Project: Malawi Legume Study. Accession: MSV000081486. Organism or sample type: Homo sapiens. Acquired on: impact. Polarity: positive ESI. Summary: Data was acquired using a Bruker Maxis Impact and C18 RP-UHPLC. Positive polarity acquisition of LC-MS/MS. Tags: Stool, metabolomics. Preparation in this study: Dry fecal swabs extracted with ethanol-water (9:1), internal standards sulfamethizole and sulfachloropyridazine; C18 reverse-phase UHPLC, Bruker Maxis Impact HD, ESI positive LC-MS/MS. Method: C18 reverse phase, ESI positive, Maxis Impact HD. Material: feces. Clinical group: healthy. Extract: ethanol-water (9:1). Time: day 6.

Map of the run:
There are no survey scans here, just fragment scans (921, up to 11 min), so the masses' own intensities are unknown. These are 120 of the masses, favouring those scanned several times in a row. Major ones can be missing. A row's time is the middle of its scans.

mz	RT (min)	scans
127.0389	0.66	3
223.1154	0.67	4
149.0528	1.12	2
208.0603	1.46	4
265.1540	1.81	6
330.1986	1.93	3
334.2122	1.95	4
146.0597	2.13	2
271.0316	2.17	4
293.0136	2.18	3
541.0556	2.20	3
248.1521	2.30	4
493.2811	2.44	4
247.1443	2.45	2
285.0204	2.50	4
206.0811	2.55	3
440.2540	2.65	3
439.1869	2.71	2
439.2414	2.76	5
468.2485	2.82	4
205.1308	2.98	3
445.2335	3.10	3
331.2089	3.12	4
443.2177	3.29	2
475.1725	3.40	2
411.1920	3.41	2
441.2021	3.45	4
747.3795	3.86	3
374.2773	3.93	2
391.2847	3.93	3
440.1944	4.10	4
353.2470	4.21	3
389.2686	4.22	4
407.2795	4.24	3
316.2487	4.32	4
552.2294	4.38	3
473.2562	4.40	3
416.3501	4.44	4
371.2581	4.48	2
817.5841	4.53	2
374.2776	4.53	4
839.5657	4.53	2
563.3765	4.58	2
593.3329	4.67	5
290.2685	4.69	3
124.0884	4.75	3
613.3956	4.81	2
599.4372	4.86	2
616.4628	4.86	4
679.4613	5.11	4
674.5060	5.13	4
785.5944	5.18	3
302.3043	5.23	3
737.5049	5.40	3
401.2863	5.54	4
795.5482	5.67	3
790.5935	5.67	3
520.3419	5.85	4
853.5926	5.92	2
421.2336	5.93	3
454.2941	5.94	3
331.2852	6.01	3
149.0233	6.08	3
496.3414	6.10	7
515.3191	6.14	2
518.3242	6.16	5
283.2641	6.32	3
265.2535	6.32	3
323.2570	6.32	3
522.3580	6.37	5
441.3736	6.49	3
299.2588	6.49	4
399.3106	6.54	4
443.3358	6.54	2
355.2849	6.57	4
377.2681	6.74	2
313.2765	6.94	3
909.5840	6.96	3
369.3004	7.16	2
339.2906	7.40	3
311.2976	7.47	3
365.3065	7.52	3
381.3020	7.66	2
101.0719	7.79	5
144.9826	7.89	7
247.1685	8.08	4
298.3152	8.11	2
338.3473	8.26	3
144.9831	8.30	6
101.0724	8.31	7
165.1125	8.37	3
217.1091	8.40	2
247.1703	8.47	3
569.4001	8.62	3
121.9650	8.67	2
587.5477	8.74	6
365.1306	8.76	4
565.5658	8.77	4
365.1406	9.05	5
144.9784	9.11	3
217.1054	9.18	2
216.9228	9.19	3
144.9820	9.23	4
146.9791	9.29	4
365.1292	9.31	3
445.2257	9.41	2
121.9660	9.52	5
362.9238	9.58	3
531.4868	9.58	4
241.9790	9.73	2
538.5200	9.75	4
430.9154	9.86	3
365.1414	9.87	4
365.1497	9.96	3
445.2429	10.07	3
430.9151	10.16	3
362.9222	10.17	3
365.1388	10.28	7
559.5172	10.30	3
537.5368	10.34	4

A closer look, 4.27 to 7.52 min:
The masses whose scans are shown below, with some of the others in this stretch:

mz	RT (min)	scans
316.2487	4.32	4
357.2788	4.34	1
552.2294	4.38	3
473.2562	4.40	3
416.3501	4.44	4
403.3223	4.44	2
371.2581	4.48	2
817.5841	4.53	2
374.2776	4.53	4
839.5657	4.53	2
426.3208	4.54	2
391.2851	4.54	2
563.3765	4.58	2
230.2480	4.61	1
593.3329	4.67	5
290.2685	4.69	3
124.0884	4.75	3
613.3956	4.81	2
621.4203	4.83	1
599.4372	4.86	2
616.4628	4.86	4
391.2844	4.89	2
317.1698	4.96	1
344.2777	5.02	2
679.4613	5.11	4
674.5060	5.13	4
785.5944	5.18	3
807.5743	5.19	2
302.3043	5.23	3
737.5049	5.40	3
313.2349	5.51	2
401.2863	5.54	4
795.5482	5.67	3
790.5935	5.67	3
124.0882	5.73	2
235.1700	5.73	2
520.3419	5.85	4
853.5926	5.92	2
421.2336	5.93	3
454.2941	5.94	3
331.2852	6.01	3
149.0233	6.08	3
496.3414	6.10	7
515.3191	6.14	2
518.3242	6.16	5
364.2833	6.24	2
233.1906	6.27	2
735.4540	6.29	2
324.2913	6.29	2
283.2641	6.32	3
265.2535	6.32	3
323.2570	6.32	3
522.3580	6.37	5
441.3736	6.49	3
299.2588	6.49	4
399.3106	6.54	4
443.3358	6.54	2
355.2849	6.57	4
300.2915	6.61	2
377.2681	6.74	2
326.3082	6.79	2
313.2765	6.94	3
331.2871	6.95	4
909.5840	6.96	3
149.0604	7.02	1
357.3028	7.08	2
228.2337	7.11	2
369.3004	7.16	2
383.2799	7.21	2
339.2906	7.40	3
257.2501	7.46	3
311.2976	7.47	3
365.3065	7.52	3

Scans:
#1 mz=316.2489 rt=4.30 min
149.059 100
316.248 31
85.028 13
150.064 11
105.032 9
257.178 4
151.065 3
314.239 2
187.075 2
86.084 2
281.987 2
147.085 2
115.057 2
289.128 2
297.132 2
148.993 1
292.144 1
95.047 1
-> The ion is C17H34NO4+. A better scan would help confirm this.
Peaks:
m/z 316.248 C17H34NO4+ (precursor)
m/z 149.059 C9H9O2+
m/z 85.028 C4H5O2+

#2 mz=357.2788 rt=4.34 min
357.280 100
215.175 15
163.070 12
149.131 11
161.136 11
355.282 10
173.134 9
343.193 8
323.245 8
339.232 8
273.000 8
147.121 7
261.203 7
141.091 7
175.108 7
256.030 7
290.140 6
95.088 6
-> The ion is C24H37O2+. A better scan would help confirm this.

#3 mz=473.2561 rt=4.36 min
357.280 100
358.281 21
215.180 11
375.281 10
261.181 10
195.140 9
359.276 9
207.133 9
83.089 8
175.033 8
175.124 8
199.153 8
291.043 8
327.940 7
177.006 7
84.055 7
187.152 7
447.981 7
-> Tentatively Ursodeoxycholic acid 3-sulfate, CC(CCC(=O)O)C1CCC2C3C(O)CC4CC(OS(=O)(=O)O)CCC4(C)C3CCC12C or a related isomer (C24H40O7S, [M+H]+).
Peaks:
m/z 357.280 C21H41O2S+
m/z 215.180 C16H23+
m/z 187.152 C11H23S+
Candidates for C24H40O7S [M+H]+, with the chance of each:
Ursodeoxycholic acid 3-sulfate, CC(CCC(=O)O)C1CCC2C3C(O)CC4CC(OS(=O)(=O)O)CCC4(C)C3CCC12C (8%)
Chenodeoxycholic acid sulfate, CC(CCC(=O)O)C1CCC2C3C(OS(=O)(=O)O)CC4CC(O)CCC4(C)C3CCC12C (4%)
none of these (88%)

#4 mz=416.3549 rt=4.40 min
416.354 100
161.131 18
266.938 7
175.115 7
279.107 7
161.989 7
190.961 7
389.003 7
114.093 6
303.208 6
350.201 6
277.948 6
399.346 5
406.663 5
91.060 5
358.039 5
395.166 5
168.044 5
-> Tentative composition C27H46NO2+. A better scan would help confirm this.

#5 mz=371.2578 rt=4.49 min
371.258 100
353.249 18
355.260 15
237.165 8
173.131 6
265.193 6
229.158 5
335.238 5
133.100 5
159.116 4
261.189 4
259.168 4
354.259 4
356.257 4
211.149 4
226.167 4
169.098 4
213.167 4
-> The ion is C24H35O3+.

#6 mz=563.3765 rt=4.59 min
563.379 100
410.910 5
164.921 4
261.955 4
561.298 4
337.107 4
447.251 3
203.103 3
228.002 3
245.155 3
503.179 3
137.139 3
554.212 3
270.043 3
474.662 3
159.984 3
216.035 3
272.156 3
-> Tentative composition C27H56NaO10+. This ion alone may not settle the call.

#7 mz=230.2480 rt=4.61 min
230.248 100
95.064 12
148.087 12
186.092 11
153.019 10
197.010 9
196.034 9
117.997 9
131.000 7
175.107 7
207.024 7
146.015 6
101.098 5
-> Tentative composition C14H32NO+.

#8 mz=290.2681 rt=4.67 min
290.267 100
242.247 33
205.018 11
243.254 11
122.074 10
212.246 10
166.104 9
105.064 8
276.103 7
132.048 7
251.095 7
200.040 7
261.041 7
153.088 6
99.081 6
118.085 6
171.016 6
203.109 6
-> Tentative composition C16H36NO3+. A better scan would help confirm this.

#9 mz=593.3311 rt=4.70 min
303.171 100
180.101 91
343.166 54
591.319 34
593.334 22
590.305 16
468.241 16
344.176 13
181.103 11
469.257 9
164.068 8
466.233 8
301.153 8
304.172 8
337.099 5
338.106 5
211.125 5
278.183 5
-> Ion C33H45N4O6+, likely [M+H]+ of C33H44N4O6; structure open. A better scan would help confirm this.
Peaks:
m/z 593.334 C33H45N4O6+ (precursor)
m/z 469.257 C28H37O6+
m/z 468.241 C27H34NO6+
m/z 466.233 C26H32N3O5+
m/z 344.176 C22H22N3O+
m/z 343.166 C19H23N2O4+
m/z 303.171 C17H23N2O3+
m/z 180.101 C10H14NO2+
m/z 164.068 C4H10N3O4+
Candidates for C33H44N4O6 [M+H]+, with the chance of each:
Urobilinogen, CCC1=C(C)C(Cc2[nH]c(Cc3[nH]c(CC4NC(=O)C(C)=C4CC)c(C)c3CCC(=O)O)c(CCC(=O)O)c2C)NC1=O (37%)
CCC1=C(C)C(Cc2[nH]c(Cc3[nH]c(CC4NC(=O)C(CC)=C4C)c(C)c3CCC(=O)O)c(CCC(=O)O)c2C)NC1=O (3%)
none of these (60%)

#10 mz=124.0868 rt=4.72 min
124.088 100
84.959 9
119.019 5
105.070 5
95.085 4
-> Tentative composition C6H10N3+.

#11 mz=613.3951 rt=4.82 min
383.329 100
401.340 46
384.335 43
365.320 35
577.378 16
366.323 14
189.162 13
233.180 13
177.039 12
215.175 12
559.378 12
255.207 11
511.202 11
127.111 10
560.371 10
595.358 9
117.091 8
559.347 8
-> Tentatively cholestane-3,7,12,25-tetrol-3-glucuronide, CC(CCCC(C)(C)O)C1CCC2C3C(O)CC4CC(OC5OC(C(=O)O)C(O)C(O)C5O)CCC4(C)C3CC(O)C12C or a related isomer (C33H56O10, [M+H]+).
Peaks:
m/z 577.378 C33H53O8+ (2 H2O lost)
m/z 559.347 C29H51O10+ (C4H6 lost)
m/z 401.340 C27H45O2+
m/z 383.329 C27H43O+
m/z 177.039 C6H9O6+
m/z 127.111 C8H15O+
m/z 117.091 C6H13O2+
Candidates for C33H56O10 [M+H]+, with the chance of each:
cholestane-3,7,12,25-tetrol-3-glucuronide, CC(CCCC(C)(C)O)C1CCC2C3C(O)CC4CC(OC5OC(C(=O)O)C(O)C(O)C5O)CCC4(C)C3CC(O)C12C (23%)
none of these (77%)

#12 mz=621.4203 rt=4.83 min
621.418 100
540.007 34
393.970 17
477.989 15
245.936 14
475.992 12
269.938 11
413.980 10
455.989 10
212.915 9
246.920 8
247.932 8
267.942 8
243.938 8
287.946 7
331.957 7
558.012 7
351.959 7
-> The ion is C30H62NaO11+. This ion alone may not settle the call. Some main peaks are unassigned, so the spectrum may be mixed.

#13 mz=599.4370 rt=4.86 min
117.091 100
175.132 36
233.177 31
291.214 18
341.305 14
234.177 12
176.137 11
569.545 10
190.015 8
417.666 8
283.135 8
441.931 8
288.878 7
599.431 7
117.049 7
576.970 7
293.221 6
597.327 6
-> [M+H]+ of C30H62O11; best candidate, uncertain: PPG (10), CC(O)COC(C)COC(C)COC(C)COC(C)COC(C)COC(C)COC(C)COC(C)COC(C)CO. Likely class: Organooxygen compounds.
Peaks:
m/z 599.431 C30H63O11+ (precursor)
m/z 175.132 C9H19O3+
m/z 117.091 C6H13O2+
Candidates for C30H62O11 [M+H]+, with the chance of each:
PPG (10), CC(O)COC(C)COC(C)COC(C)COC(C)COC(C)COC(C)COC(C)COC(C)COC(C)CO (67%)
CC(O)COC(C)COC(C)COC(C)COC(C)COCC(C)OCC(C)OCC(C)OCC(C)OCC(C)O (18%)
none of these (15%)

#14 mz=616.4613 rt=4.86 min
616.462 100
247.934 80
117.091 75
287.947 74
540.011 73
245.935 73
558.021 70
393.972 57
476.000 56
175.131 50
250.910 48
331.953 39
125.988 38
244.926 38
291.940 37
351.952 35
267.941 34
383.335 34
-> Appears at about the same time as scan 13, and the two masses fit one molecule, C30H62O11, as [M+H]+ there and [M+NH4]+ here. So this ion is probably C30H66NO11+.

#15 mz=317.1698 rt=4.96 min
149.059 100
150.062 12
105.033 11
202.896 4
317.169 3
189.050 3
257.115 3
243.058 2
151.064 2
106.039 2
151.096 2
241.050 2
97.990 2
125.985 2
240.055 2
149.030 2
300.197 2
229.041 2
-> Tentative composition C17H26NaO4+. A better scan would help confirm this.
Peaks:
m/z 149.059 C9H9O2+
m/z 105.033 C7H5O+

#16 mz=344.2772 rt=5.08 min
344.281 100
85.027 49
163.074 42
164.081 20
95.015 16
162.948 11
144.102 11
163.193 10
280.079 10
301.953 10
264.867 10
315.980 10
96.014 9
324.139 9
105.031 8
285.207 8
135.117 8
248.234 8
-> Tentative composition C19H38NO4+. A better scan would help confirm this.

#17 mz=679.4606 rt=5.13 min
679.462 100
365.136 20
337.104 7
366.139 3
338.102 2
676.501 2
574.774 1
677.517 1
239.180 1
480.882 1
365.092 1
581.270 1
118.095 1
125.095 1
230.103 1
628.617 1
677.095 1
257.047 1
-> Tentative composition C33H68NaO12+. This ion alone may not settle the call.

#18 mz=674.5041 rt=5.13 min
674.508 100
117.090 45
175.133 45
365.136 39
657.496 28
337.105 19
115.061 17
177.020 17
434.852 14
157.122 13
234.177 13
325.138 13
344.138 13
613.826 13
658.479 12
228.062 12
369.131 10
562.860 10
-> Tentative composition C33H72NO12+. A better scan would help confirm this.

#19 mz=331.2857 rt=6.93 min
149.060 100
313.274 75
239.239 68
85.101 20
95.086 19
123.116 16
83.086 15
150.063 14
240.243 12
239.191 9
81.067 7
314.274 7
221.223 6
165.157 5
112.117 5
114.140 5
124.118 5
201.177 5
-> The ion is C19H39O4+.
Peaks:
m/z 313.274 C19H37O3+ (H2O lost)
m/z 239.239 C16H31O+ (C3H8O3 lost)
m/z 123.116 C9H15+
m/z 95.086 C7H11+
m/z 85.101 C6H13+
m/z 83.086 C6H11+

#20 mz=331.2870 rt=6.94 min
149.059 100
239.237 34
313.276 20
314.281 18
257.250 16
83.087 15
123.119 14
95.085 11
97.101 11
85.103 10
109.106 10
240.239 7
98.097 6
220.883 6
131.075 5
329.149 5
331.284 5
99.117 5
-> The ion is C19H39O4+. A better scan would help confirm this.

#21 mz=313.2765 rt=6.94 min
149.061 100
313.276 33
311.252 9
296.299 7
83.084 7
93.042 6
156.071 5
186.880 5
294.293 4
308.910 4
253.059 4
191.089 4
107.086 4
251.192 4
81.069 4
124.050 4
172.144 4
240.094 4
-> Tentative composition C19H37O3+. A better scan would help confirm this.

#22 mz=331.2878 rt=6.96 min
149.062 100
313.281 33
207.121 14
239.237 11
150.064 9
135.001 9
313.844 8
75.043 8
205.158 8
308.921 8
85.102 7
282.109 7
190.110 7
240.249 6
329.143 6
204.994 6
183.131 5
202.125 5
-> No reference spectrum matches. No formula scored well. Small ions: 85.102 C6H13+, 75.043 C3H7O2+.

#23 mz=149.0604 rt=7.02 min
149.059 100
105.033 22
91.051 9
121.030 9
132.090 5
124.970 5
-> Ion C9H9O2+, likely [M+H]+ of C9H8O2; structure open.

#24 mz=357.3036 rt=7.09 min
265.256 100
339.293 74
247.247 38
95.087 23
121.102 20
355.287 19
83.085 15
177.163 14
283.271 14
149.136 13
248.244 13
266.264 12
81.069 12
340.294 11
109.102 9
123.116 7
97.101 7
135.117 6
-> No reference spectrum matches. No formula scored well. Precursor loses H2O to 339.293. Small ions: 135.117 C10H15+, 121.102 C9H13+, 109.102 C8H13+, 97.101 C7H13+, 95.087 C7H11+, 83.085 C6H11+.

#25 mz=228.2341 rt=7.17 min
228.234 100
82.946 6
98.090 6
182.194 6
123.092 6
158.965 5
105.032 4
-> Tentative composition C14H30NO+. A better scan would help confirm this.

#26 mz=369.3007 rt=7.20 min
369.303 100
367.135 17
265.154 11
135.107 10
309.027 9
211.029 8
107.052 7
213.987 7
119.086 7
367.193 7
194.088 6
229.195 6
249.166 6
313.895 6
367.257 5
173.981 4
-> Tentative composition C22H41O4+. A better scan would help confirm this.

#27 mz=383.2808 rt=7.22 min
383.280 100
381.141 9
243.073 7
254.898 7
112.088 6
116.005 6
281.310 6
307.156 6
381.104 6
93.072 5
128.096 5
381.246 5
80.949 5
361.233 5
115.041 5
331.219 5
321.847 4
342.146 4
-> Tentative composition C22H39O5+. A better scan would help confirm this.

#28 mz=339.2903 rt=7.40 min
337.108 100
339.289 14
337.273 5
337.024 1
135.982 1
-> Tentative composition C21H39O3+. A better scan would help confirm this. Some main peaks are unassigned, so the spectrum may be mixed.

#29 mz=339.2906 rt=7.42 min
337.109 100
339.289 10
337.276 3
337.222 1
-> Tentative composition C21H39O3+. A better scan would help confirm this. Some main peaks are unassigned, so the spectrum may be mixed.

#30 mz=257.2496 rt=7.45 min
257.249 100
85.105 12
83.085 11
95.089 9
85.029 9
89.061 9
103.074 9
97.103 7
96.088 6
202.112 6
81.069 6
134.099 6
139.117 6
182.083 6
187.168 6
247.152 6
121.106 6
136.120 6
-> The ion is C16H33O2+. A better scan would help confirm this.

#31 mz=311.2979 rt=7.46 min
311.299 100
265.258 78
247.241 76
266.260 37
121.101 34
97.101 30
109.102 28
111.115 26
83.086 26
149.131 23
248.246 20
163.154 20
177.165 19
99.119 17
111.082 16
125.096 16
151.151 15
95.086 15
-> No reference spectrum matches. No formula scored well. Small ions: 111.082 C7H11O+, 109.102 C8H13+, 97.101 C7H13+, 95.086 C7H11+, 83.086 C6H11+.

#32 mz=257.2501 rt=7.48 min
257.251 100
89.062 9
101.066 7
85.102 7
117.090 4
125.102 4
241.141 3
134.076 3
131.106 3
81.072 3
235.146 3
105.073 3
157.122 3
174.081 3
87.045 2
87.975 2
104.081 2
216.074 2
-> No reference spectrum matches. No formula scored well. Small ions: 85.102 C6H13+.

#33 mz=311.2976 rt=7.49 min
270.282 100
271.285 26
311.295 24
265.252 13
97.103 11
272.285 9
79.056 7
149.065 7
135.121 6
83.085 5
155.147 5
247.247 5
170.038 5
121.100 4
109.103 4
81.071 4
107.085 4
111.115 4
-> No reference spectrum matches. No formula scored well. Small ions: 83.085 C6H11+, 79.056 C6H7+.

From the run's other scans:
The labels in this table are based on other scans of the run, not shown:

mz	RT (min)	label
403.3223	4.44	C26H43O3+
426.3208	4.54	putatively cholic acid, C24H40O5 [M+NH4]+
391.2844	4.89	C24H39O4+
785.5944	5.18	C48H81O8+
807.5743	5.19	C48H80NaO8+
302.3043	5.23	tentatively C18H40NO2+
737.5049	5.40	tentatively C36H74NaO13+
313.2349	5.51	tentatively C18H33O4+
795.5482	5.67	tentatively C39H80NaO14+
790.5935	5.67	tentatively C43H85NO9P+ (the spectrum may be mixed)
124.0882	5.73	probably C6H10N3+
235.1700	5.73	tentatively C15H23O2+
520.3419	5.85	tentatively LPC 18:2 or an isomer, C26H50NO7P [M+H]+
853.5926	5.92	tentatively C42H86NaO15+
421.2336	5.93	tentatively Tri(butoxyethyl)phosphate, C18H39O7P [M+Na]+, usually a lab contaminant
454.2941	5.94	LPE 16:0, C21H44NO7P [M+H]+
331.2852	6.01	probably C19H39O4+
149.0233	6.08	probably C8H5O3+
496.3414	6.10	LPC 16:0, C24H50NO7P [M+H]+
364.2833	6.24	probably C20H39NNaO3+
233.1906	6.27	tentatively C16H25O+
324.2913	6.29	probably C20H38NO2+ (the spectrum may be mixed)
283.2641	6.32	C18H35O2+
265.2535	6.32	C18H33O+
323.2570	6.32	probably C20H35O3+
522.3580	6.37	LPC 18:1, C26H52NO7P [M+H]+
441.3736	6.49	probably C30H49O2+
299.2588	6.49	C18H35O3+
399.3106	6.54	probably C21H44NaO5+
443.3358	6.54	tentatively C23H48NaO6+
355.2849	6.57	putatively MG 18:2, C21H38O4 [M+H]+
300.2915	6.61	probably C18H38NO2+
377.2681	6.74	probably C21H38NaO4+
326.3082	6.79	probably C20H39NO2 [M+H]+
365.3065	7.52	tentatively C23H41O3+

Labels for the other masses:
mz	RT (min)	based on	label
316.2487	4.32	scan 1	probably C17H34NO4+
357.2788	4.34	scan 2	probably C24H37O2+
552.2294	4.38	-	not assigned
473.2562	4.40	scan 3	tentatively Ursodeoxycholic acid 3-sulfate or an isomer, C24H40O7S [M+H]+
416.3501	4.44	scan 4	tentatively C27H46NO2+
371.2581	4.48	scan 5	probably C24H35O3+
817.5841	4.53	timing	probably [2M+H]+ of the molecule that gives 426.3208 (putatively cholic acid)
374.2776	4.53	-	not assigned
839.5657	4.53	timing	probably [2M+Na]+ of the molecule that gives 426.3208 (putatively cholic acid)
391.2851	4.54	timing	probably [M+H-H2O]+ of the molecule that gives 426.3208 (putatively cholic acid)
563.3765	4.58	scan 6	tentatively C27H56NaO10+
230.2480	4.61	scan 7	tentatively C14H32NO+
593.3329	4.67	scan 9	probably C33H44N4O6 [M+H]+
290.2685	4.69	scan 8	tentatively C16H36NO3+
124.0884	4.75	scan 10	tentatively C6H10N3+
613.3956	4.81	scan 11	tentatively cholestane-3,7,12,25-tetrol-3-glucuronide or an isomer, C33H56O10 [M+H]+
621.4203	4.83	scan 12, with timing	probably [M+Na]+ of the molecule that gives 599.4372 (tentatively PPG (10)), usually a lab contaminant
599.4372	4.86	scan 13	tentatively PPG (10), C30H62O11 [M+H]+, usually a lab contaminant
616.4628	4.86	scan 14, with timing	probably [M+NH4]+ of the molecule that gives 599.4372 (tentatively PPG (10)), usually a lab contaminant
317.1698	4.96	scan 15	tentatively C17H26NaO4+
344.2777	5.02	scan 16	tentatively C19H38NO4+
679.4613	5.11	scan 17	tentatively C33H68NaO12+
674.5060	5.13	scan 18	tentatively C33H72NO12+
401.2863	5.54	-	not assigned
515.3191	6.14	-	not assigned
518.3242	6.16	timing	probably [M+Na]+ of the molecule that gives 496.3414 (LPC 16:0)
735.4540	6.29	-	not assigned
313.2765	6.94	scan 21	tentatively C19H37O3+
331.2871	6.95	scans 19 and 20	C19H39O4+
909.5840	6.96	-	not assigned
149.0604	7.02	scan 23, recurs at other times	probably C9H8O2 [M+H]+ (perhaps background, or a peak's tail)
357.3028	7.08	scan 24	not assigned
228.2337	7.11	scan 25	tentatively C14H30NO+
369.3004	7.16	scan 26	tentatively C22H41O4+
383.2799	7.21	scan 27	tentatively C22H39O5+
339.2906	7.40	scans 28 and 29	tentatively C21H39O3+ (the spectrum may be mixed)
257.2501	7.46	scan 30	probably C16H33O2+
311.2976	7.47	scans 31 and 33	not assigned

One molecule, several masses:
- At 4.54 min, 4 masses probably come from one molecule, putatively cholic acid (C24H40O5): 426.3208 [M+NH4]+, 391.2851 [M+H-H2O]+, 817.5841 [2M+H]+ and 839.5657 [2M+Na]+.
- At 4.86 min, 3 masses probably come from one molecule, tentatively PPG (10) (C30H62O11), usually a lab contaminant: 599.4372 [M+H]+, 621.4203 [M+Na]+ and 616.4628 [M+NH4]+.
- At 6.10 min, 2 masses probably come from one molecule, LPC 16:0 (C24H50NO7P): 496.3414 [M+H]+ and 518.3242 [M+Na]+.